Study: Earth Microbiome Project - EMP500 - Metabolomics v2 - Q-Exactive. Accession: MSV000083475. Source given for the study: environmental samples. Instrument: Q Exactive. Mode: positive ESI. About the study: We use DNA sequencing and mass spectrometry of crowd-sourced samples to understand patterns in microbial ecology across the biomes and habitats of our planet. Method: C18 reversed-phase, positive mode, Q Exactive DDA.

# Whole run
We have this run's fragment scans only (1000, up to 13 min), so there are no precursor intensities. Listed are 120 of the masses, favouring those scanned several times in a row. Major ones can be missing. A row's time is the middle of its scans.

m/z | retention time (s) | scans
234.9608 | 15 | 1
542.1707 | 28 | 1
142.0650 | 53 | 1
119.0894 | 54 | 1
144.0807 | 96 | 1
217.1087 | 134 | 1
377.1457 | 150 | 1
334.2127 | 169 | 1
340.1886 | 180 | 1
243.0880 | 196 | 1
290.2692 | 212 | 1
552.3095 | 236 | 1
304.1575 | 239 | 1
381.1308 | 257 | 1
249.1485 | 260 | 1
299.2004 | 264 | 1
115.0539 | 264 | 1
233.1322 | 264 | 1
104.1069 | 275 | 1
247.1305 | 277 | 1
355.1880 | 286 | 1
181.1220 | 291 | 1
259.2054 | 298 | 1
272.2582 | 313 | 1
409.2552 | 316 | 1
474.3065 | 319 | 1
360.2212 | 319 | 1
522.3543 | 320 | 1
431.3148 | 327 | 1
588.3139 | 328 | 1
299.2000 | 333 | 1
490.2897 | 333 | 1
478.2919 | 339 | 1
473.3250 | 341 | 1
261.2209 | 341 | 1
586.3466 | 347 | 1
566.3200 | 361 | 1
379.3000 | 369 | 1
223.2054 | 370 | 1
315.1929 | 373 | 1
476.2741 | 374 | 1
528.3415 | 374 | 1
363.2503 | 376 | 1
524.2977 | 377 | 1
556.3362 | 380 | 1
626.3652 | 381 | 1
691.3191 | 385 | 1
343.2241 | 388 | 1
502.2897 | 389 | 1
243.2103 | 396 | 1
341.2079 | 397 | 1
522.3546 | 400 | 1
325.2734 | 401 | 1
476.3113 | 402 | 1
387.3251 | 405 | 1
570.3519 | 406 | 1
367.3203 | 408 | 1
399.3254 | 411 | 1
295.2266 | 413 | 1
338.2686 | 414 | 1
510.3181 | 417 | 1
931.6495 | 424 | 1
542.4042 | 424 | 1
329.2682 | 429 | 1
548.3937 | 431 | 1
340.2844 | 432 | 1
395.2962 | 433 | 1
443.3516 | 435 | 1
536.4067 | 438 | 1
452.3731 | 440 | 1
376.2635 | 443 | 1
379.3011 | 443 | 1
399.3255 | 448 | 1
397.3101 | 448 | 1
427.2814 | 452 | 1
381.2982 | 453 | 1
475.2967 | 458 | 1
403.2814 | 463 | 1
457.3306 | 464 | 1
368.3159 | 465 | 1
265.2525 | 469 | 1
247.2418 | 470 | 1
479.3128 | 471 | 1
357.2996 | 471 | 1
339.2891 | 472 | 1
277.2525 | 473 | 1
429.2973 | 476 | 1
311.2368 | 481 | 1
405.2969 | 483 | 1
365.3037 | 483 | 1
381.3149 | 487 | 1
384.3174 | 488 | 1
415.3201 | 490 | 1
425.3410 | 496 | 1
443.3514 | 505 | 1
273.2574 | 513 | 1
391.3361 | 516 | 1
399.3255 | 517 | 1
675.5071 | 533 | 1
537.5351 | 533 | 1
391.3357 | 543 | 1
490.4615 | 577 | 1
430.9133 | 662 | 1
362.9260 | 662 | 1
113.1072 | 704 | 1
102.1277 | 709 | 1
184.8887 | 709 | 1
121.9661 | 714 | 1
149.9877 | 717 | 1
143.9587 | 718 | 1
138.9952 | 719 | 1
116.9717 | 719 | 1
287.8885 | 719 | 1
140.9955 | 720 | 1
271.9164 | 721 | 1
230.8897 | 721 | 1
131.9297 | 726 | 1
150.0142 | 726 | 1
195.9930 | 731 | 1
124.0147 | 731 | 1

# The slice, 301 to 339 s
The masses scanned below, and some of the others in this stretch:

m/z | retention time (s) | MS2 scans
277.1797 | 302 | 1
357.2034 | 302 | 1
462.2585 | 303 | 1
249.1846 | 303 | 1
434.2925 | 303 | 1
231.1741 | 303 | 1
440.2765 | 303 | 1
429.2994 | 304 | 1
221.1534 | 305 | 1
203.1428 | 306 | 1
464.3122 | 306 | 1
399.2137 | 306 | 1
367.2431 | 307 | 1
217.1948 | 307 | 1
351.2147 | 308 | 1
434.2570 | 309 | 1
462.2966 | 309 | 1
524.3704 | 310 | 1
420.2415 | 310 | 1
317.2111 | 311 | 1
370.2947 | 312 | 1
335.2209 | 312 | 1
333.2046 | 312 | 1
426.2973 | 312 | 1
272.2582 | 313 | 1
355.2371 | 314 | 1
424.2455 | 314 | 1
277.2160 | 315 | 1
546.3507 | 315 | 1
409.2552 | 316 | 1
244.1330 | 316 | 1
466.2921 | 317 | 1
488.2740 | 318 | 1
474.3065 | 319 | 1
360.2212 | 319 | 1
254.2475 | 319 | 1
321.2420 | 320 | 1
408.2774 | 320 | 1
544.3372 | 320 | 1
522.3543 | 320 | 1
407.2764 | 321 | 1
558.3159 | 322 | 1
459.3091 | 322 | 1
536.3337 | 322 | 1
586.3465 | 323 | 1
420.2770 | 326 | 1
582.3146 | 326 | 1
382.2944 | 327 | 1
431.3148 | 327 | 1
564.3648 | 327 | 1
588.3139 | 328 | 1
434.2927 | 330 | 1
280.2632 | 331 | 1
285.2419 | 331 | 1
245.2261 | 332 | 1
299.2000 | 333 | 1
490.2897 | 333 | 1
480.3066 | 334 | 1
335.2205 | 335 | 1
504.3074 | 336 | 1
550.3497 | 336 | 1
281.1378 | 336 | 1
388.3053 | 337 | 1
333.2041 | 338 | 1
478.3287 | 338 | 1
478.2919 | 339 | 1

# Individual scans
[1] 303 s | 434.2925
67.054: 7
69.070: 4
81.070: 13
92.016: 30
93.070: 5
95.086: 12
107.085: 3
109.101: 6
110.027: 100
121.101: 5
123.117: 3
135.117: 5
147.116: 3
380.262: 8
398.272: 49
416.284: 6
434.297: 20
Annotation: The ion is C22H44NO5S+. (p = 0.97).
Fragment ions: 434.297 precursor; 398.272 C22H40NO3S+; 380.262 C22H38NO2S+; 135.117 C10H15+; 121.101 C9H13+; 110.027 C2H8NO2S+; 109.101 C8H13+; 95.086 C7H11+; 93.070 C7H9+; 92.016 C2H6NOS+; 81.070 C6H9+; 67.054 C5H7+

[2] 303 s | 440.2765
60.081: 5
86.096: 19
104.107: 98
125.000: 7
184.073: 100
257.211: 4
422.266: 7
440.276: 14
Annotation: Lipid: LPC 12:0 (C20H42NO7P, [M+H]+).
Fragment ions: 440.276 precursor; 422.266 C20H41NO6P+; 184.073 C5H15NO4P+; 125.000 C2H6O4P+; 104.107 C5H14NO+; 86.096 C5H12N+; 60.081 C3H10N+

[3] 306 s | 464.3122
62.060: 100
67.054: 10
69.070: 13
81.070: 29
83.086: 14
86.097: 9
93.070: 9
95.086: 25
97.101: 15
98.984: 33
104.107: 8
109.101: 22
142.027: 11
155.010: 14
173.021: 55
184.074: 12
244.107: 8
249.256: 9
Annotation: Likely formula C23H46NO6P ([M+H]+, ion C23H47NO6P+). (p = 0.96). Class: Glycerophospholipids.
Fragment ions: 184.074 C5H15NO4P+; 173.021 C3H10O6P+; 155.010 C3H8O5P+; 142.027 C2H9NO4P+; 109.101 C8H13+; 104.107 C5H14NO+; 98.984 H4O4P+; 97.101 C7H13+; 95.086 C7H11+; 93.070 C7H9+; 86.097 C5H12N+; 83.086 C6H11+; 81.070 C6H9+; 69.070 C5H9+; 67.054 C5H7+; 62.060 C2H8NO+

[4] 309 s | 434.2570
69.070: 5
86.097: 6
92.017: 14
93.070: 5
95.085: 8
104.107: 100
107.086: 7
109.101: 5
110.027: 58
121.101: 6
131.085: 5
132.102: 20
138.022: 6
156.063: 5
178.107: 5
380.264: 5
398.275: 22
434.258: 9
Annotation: Ion formula probably C21H40NO6S+. (p = 0.52).
Fragment ions: 434.258 precursor; 178.107 C7H16NO4+; 138.022 C3H8NO3S+; 132.102 C6H14NO2+; 131.085 C10H11+; 121.101 C9H13+; 110.027 C2H8NO2S+; 109.101 C8H13+; 107.086 C8H11+; 104.107 C5H14NO+; 95.085 C7H11+; 93.070 C7H9+; 92.017 C2H6NOS+; 86.097 C5H12N+; 69.070 C5H9+

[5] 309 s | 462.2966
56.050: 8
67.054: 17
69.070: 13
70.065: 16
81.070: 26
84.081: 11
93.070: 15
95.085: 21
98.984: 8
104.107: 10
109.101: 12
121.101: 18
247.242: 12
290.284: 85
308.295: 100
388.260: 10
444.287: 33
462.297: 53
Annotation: Probably LPE O-18:3, C23H44NO6P, as [M+H]+. (p = 0.83).
Fragment ions: 462.297 precursor; 444.287 C23H43NO5P+; 388.260 C20H39NO4P+; 308.295 C20H38NO+; 290.284 C20H36N+; 247.242 C18H31+; 121.101 C9H13+; 109.101 C8H13+; 104.107 C5H14NO+; 98.984 H4O4P+; 95.085 C7H11+; 93.070 C7H9+; 84.081 C5H10N+; 81.070 C6H9+; 70.065 C4H8N+; 69.070 C5H9+; 67.054 C5H7+; 56.050 C3H6N+

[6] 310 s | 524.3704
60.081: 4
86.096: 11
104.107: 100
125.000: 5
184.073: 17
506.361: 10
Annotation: The ion is C26H55NO7P+. (p = 1.00). Class: Glycerophospholipids.
Fragment ions: 506.361 C26H53NO6P+; 184.073 C5H15NO4P+; 125.000 C2H6O4P+; 104.107 C5H14NO+; 86.096 C5H12N+; 60.081 C3H10N+

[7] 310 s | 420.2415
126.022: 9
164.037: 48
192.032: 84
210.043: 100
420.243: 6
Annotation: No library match. Ranked ion formulas (unconfirmed): C20H38NO6S+, score 0.60. Top candidate: [M+H]+ of C20H37NO6S. If C20H38NO6S+: assigned ions: 210.043 C6H12NO5S+, 192.032 C6H10NO4S+, 164.037 C5H10NO3S+, 126.022 C2H8NO3S+.

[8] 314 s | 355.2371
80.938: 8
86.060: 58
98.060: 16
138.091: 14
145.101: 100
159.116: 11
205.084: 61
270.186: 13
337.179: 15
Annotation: The ion is C22H31N2O2+. (p = 0.99).
Fragment ions: 159.116 C12H15+; 145.101 C11H13+; 138.091 C8H12NO+; 98.060 C5H8NO+; 86.060 C4H8NO+

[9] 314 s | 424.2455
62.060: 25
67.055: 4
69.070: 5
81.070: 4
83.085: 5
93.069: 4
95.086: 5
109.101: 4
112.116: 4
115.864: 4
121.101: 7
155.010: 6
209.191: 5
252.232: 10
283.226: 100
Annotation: LPE 14:1, C19H38NO7P, [M+H]+; lysophosphatidylethanolamine by its class-specific fragments.
Fragment ions: 283.226 C17H31O3+; 252.232 C16H30NO+; 209.191 C14H25O+; 155.010 C3H8O5P+; 121.101 C9H13+; 95.086 C7H11+; 83.085 C6H11+; 81.070 C6H9+; 69.070 C5H9+; 62.060 C2H8NO+

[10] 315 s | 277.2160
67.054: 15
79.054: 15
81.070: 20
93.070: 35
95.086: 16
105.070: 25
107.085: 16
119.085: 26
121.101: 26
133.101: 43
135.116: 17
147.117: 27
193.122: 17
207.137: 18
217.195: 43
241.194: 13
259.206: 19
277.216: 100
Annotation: The ion is C18H29O2+. (p = 1.00).
Fragment ions: 277.216 precursor; 259.206 C18H27O+; 241.194 C18H25+; 217.195 C16H25+; 207.137 C13H19O2+; 193.122 C12H17O2+; 147.117 C11H15+; 135.116 C10H15+; 133.101 C10H13+; 121.101 C9H13+; 119.085 C9H11+; 107.085 C8H11+; 105.070 C8H9+; 95.086 C7H11+; 93.070 C7H9+; 81.070 C6H9+; 79.054 C6H7+; 67.054 C5H7+

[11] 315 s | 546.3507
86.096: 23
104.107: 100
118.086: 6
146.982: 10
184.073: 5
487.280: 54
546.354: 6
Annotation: Likely formula C26H54NO7P ([M+Na]+, ion C26H54NNaO7P+). (p = 0.96). Class: Glycerophospholipids.
Fragment ions: 546.354 precursor; 487.280 C23H45NaO7P+; 146.982 C2H5NaO4P+; 118.086 C5H12NO2+; 104.107 C5H14NO+; 86.096 C5H12N+

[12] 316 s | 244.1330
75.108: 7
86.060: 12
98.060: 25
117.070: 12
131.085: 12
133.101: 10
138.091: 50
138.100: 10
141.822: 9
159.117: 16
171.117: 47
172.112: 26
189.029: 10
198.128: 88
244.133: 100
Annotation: The ion is C15H18NO2+. (p = 1.00). Class: Carboxylic acids and derivatives.
Structure candidates for C15H19NO3 [M+H-H2O]+, most likely first: Ximoprofen, CC(C(=O)O)c1ccc(C2CCCC(=NO)C2)cc1: 0.44; other: 0.56
Fragment ions: 244.133 precursor; 198.128 C14H16N+; 172.112 C12H14N+; 171.117 C13H15+; 159.117 C12H15+; 138.091 C8H12NO+; 133.101 C10H13+; 131.085 C10H11+; 117.070 C9H9+; 98.060 C5H8NO+; 86.060 C4H8NO+

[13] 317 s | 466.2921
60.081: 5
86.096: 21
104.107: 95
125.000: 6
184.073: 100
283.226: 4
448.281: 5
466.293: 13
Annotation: [M+H]+ of LPC 14:1, C22H44NO7P (rule-based lipid annotation).
Fragment ions: 466.293 precursor; 448.281 C22H43NO6P+; 184.073 C5H15NO4P+; 125.000 C2H6O4P+; 104.107 C5H14NO+; 86.096 C5H12N+; 60.081 C3H10N+

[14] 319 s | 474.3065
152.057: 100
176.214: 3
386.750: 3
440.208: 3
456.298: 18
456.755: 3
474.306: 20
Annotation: Ion formula probably C25H40N5O4+. This ion alone may not settle the call. (p = 0.51).
Fragment ions: 474.306 precursor; 152.057 C5H6N5O+

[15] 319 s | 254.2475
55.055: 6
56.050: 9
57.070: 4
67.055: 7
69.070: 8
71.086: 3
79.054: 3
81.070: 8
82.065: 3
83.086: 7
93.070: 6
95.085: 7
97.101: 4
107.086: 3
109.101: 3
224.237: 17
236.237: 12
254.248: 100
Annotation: The ion is C16H32NO+. (p = 1.00).
Fragment ions: 254.248 precursor; 236.237 C16H30N+; 224.237 C15H30N+; 109.101 C8H13+; 107.086 C8H11+; 97.101 C7H13+; 95.085 C7H11+; 93.070 C7H9+; 83.086 C6H11+; 82.065 C5H8N+; 81.070 C6H9+; 79.054 C6H7+; 71.086 C5H11+; 69.070 C5H9+; 67.055 C5H7+; 57.070 C4H9+; 56.050 C3H6N+; 55.055 C4H7+

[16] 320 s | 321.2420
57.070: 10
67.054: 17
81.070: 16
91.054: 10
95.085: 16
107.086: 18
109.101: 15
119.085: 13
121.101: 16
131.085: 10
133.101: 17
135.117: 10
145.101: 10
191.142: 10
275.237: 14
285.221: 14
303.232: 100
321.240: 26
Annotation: Likely formula C20H32O3 ([M+H]+, ion C20H33O3+). (p = 0.78).
Fragment ions: 321.240 precursor; 303.232 C20H31O2+; 285.221 C20H29O+; 275.237 C19H31O+; 191.142 C13H19O+; 145.101 C11H13+; 135.117 C10H15+; 133.101 C10H13+; 131.085 C10H11+; 121.101 C9H13+; 119.085 C9H11+; 109.101 C8H13+; 107.086 C8H11+; 95.085 C7H11+; 91.054 C7H7+; 81.070 C6H9+; 67.054 C5H7+; 57.070 C4H9+

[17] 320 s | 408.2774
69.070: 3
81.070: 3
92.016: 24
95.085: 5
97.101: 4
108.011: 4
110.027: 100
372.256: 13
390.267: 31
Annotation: Likely formula C20H41NO5S ([M+H]+, ion C20H42NO5S+). (p = 0.93). Class: Fatty Acyls.
Fragment ions: 390.267 C20H40NO4S+; 372.256 C20H38NO3S+; 110.027 C2H8NO2S+; 108.011 C2H6NO2S+; 95.085 C7H11+; 92.016 C2H6NOS+

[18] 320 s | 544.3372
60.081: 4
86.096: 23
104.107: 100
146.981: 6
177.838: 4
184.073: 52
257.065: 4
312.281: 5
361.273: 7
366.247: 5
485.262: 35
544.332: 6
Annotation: Likely formula C26H52NO7P ([M+Na]+, ion C26H52NNaO7P+). (p = 0.96). Class: Glycerophospholipids.
Fragment ions: 544.332 precursor; 361.273 C23H37O3+; 146.981 C2H5NaO4P+; 104.107 C5H14NO+; 86.096 C5H12N+

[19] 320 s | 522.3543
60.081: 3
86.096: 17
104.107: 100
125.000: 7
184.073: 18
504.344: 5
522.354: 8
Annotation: Elutes with scan 18, and together they fit one molecule, C26H52NO7P, as [M+Na]+ there and [M+H]+ here. So this ion is probably C26H53NO7P+.
Fragment ions: 522.354 precursor; 504.344 C26H51NO6P+; 184.073 C5H15NO4P+; 125.000 C2H6O4P+; 104.107 C5H14NO+; 86.096 C5H12N+

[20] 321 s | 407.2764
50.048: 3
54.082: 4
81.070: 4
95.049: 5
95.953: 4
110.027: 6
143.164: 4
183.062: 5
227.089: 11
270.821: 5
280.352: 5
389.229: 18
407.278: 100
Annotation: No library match. No confident formula. Fragments with one fitting formula: 95.049 C6H7O+, 81.070 C6H9+.

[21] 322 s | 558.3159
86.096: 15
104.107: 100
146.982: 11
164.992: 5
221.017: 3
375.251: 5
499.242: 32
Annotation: Likely formula C26H50NO8P ([M+Na]+, ion C26H50NNaO8P+). (p = 0.98). Class: Glycerophospholipids.
Fragment ions: 499.242 C23H41NaO8P+; 375.251 C21H36NaO4+; 164.992 C2H7NaO5P+; 146.982 C2H5NaO4P+; 104.107 C5H14NO+; 86.096 C5H12N+

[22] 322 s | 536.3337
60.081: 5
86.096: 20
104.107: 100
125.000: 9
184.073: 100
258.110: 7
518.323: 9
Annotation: Comes out with scan 21, and together they fit one molecule, C26H50NO8P, as [M+Na]+ there and [M+H]+ here. Tentatively the lipid LPC 18:2;O (C26H50NO8P, [M+H]+). (p = 0.95).
Fragment ions: 518.323 C26H49NO7P+; 258.110 C8H21NO6P+; 184.073 C5H15NO4P+; 125.000 C2H6O4P+; 104.107 C5H14NO+; 86.096 C5H12N+; 60.081 C3H10N+

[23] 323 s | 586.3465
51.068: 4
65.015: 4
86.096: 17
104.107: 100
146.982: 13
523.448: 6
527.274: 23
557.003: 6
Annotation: Likely formula C28H54NO8P ([M+Na]+, ion C28H54NNaO8P+). (p = 0.98). Class: Glycerophospholipids.
Fragment ions: 527.274 C25H45NaO8P+; 146.982 C2H5NaO4P+; 104.107 C5H14NO+; 86.096 C5H12N+

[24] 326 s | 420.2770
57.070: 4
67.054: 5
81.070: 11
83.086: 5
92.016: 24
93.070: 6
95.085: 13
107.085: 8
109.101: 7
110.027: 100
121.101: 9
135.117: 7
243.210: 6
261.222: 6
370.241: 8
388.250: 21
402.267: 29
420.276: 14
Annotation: Ion formula probably C21H42NO5S+. (p = 0.88).
Fragment ions: 420.276 precursor; 402.267 C21H40NO4S+; 370.241 C20H36NO3S+; 261.222 C18H29O+; 243.210 C18H27+; 135.117 C10H15+; 121.101 C9H13+; 110.027 C2H8NO2S+; 109.101 C8H13+; 107.085 C8H11+; 95.085 C7H11+; 93.070 C7H9+; 92.016 C2H6NOS+; 83.086 C6H11+; 81.070 C6H9+; 67.054 C5H7+

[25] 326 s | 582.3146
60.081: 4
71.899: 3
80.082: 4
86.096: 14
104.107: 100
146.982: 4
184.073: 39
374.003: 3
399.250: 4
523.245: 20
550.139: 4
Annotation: Probably PC 20:3, C28H50NO8P, as [M+Na]+. (p = 0.75).
Fragment ions: 146.982 C2H5NaO4P+; 104.107 C5H14NO+; 86.096 C5H12N+

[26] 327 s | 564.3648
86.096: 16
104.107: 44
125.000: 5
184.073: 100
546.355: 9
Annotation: Elutes with scan 23, and together they fit one molecule, C28H54NO8P, as [M+Na]+ there and [M+H]+ here. Lipid PC 20:1 (C28H54NO8P, [M+H]+); chains and positions are not fixed. (p = 0.96).
Fragment ions: 546.355 C28H53NO7P+; 184.073 C5H15NO4P+; 125.000 C2H6O4P+; 104.107 C5H14NO+; 86.096 C5H12N+

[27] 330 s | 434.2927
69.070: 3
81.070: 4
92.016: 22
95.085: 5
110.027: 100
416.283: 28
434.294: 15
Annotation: The ion is C22H44NO5S+. (p = 0.97). Class: Fatty Acyls.
Fragment ions: 434.294 precursor; 416.283 C22H42NO4S+; 110.027 C2H8NO2S+; 95.085 C7H11+; 92.016 C2H6NOS+; 81.070 C6H9+

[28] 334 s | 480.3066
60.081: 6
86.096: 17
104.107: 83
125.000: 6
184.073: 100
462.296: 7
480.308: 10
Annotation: Lipid: LPC 15:1 (C23H46NO7P, [M+H]+).
Fragment ions: 480.308 precursor; 184.073 C5H15NO4P+; 125.000 C2H6O4P+; 104.107 C5H14NO+; 86.096 C5H12N+; 60.081 C3H10N+

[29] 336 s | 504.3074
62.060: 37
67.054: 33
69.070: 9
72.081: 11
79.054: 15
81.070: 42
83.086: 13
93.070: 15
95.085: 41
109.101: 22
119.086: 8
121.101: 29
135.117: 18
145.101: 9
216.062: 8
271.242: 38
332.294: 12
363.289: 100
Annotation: LPE 20:3, C25H46NO7P, [M+H]+; lysophosphatidylethanolamine by its class-specific fragments.
Fragment ions: 363.289 C23H39O3+; 332.294 C22H38NO+; 271.242 C20H31+; 216.062 C5H15NO6P+; 145.101 C11H13+; 135.117 C10H15+; 121.101 C9H13+; 119.086 C9H11+; 109.101 C8H13+; 95.085 C7H11+; 93.070 C7H9+; 83.086 C6H11+; 81.070 C6H9+; 79.054 C6H7+; 72.081 C4H10N+; 69.070 C5H9+; 67.054 C5H7+; 62.060 C2H8NO+

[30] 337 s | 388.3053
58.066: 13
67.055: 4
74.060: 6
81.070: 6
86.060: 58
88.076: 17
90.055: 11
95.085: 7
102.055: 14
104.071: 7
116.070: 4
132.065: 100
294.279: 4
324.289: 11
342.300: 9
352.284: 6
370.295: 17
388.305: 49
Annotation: Likely formula C21H41NO5 ([M+H]+, ion C21H42NO5+). (p = 0.83).
Fragment ions: 388.305 precursor; 370.295 C21H40NO4+; 352.284 C21H38NO3+; 342.300 C20H40NO3+; 324.289 C20H38NO2+; 294.279 C19H36NO+; 132.065 C5H10NO3+; 104.071 C4H10NO2+; 102.055 C4H8NO2+; 95.085 C7H11+; 90.055 C3H8NO2+; 88.076 C4H10NO+; 86.060 C4H8NO+; 81.070 C6H9+; 74.060 C3H8NO+; 58.066 C3H8N+

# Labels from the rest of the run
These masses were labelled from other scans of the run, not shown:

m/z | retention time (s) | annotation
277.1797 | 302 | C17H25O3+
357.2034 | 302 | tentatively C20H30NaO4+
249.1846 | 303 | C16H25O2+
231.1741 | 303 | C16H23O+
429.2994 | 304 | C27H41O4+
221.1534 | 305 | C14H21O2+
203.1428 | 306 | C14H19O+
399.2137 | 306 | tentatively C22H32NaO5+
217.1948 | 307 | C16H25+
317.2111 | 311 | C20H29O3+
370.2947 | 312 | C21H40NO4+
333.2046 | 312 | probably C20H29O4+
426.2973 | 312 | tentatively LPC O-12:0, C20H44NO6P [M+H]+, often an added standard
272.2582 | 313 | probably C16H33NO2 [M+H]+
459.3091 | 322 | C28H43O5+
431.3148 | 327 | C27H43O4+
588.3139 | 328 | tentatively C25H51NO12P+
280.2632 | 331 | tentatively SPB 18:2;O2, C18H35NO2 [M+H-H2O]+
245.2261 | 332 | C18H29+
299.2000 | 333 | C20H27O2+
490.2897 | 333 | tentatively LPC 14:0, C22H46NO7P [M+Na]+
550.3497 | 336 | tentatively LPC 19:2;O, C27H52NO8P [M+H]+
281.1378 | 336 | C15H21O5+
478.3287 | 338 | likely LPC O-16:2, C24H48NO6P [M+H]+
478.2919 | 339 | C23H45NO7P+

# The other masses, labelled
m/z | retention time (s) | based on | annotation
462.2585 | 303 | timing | probably [M+Na]+ of the molecule that gives 440.2765 (LPC 12:0)
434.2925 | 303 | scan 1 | C22H44NO5S+
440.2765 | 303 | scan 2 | LPC 12:0, C20H42NO7P [M+H]+
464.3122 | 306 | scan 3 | probably C23H46NO6P [M+H]+
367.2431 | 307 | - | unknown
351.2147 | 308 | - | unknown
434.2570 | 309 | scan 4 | tentatively C21H40NO6S+
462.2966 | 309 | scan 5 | likely LPE O-18:3, C23H44NO6P [M+H]+
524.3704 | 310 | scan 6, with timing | probably [M+H]+ of the molecule that gives 546.3507 (C26H54NO7P)
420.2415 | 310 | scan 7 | unknown
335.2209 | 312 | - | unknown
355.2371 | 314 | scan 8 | C22H31N2O2+
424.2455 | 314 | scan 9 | LPE 14:1, C19H38NO7P [M+H]+
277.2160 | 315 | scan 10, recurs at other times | C18H29O2+ (perhaps background, or a peak's tail)
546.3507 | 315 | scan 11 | probably C26H54NO7P [M+Na]+
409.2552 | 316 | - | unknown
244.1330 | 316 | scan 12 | C15H18NO2+
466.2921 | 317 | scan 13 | LPC 14:1, C22H44NO7P [M+H]+
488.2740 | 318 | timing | probably [M+Na]+ of the molecule that gives 466.2921 (LPC 14:1)
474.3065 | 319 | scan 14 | tentatively C25H40N5O4+
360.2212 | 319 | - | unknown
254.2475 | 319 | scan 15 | C16H32NO+
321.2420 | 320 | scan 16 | probably C20H32O3 [M+H]+
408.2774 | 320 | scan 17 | probably C20H41NO5S [M+H]+
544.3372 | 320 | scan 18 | probably C26H52NO7P [M+Na]+
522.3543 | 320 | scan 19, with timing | probably [M+H]+ of the molecule that gives 544.3372 (C26H52NO7P)
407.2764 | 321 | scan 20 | unknown
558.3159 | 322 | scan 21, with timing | probably [M+Na]+ of the molecule that gives 536.3337 (tentatively LPC 18:2;O)
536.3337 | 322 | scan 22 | tentatively LPC 18:2;O, C26H50NO8P [M+H]+
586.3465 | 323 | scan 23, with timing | probably [M+Na]+ of the molecule that gives 564.3648 (PC 20:1)
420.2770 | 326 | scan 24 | tentatively C21H42NO5S+
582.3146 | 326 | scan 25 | likely PC 20:3, C28H50NO8P [M+Na]+
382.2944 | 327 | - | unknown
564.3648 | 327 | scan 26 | PC 20:1, C28H54NO8P [M+H]+
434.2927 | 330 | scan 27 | C22H44NO5S+
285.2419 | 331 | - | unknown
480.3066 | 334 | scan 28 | LPC 15:1, C23H46NO7P [M+H]+
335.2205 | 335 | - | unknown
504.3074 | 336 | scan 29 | LPE 20:3, C25H46NO7P [M+H]+
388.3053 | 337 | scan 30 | probably C21H41NO5 [M+H]+
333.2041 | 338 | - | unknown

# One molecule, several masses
- At 303 s, 2 masses probably come from one molecule, LPC 12:0 (C20H42NO7P): 440.2765 [M+H]+ and 462.2585 [M+Na]+.
- At 315 s, 2 masses probably come from one molecule, C26H54NO7P: 546.3507 [M+Na]+ and 524.3704 [M+H]+.
- At 317 s, 2 masses probably come from one molecule, LPC 14:1 (C22H44NO7P): 466.2921 [M+H]+ and 488.2740 [M+Na]+.
- At 320 s, 2 masses probably come from one molecule, C26H52NO7P: 544.3372 [M+Na]+ and 522.3543 [M+H]+.
- At 322 s, 2 masses probably come from one molecule, tentatively LPC 18:2;O (C26H50NO8P): 536.3337 [M+H]+ and 558.3159 [M+Na]+.
- At 327 s, 2 masses probably come from one molecule, PC 20:1 (C28H54NO8P): 564.3648 [M+H]+ and 586.3465 [M+Na]+.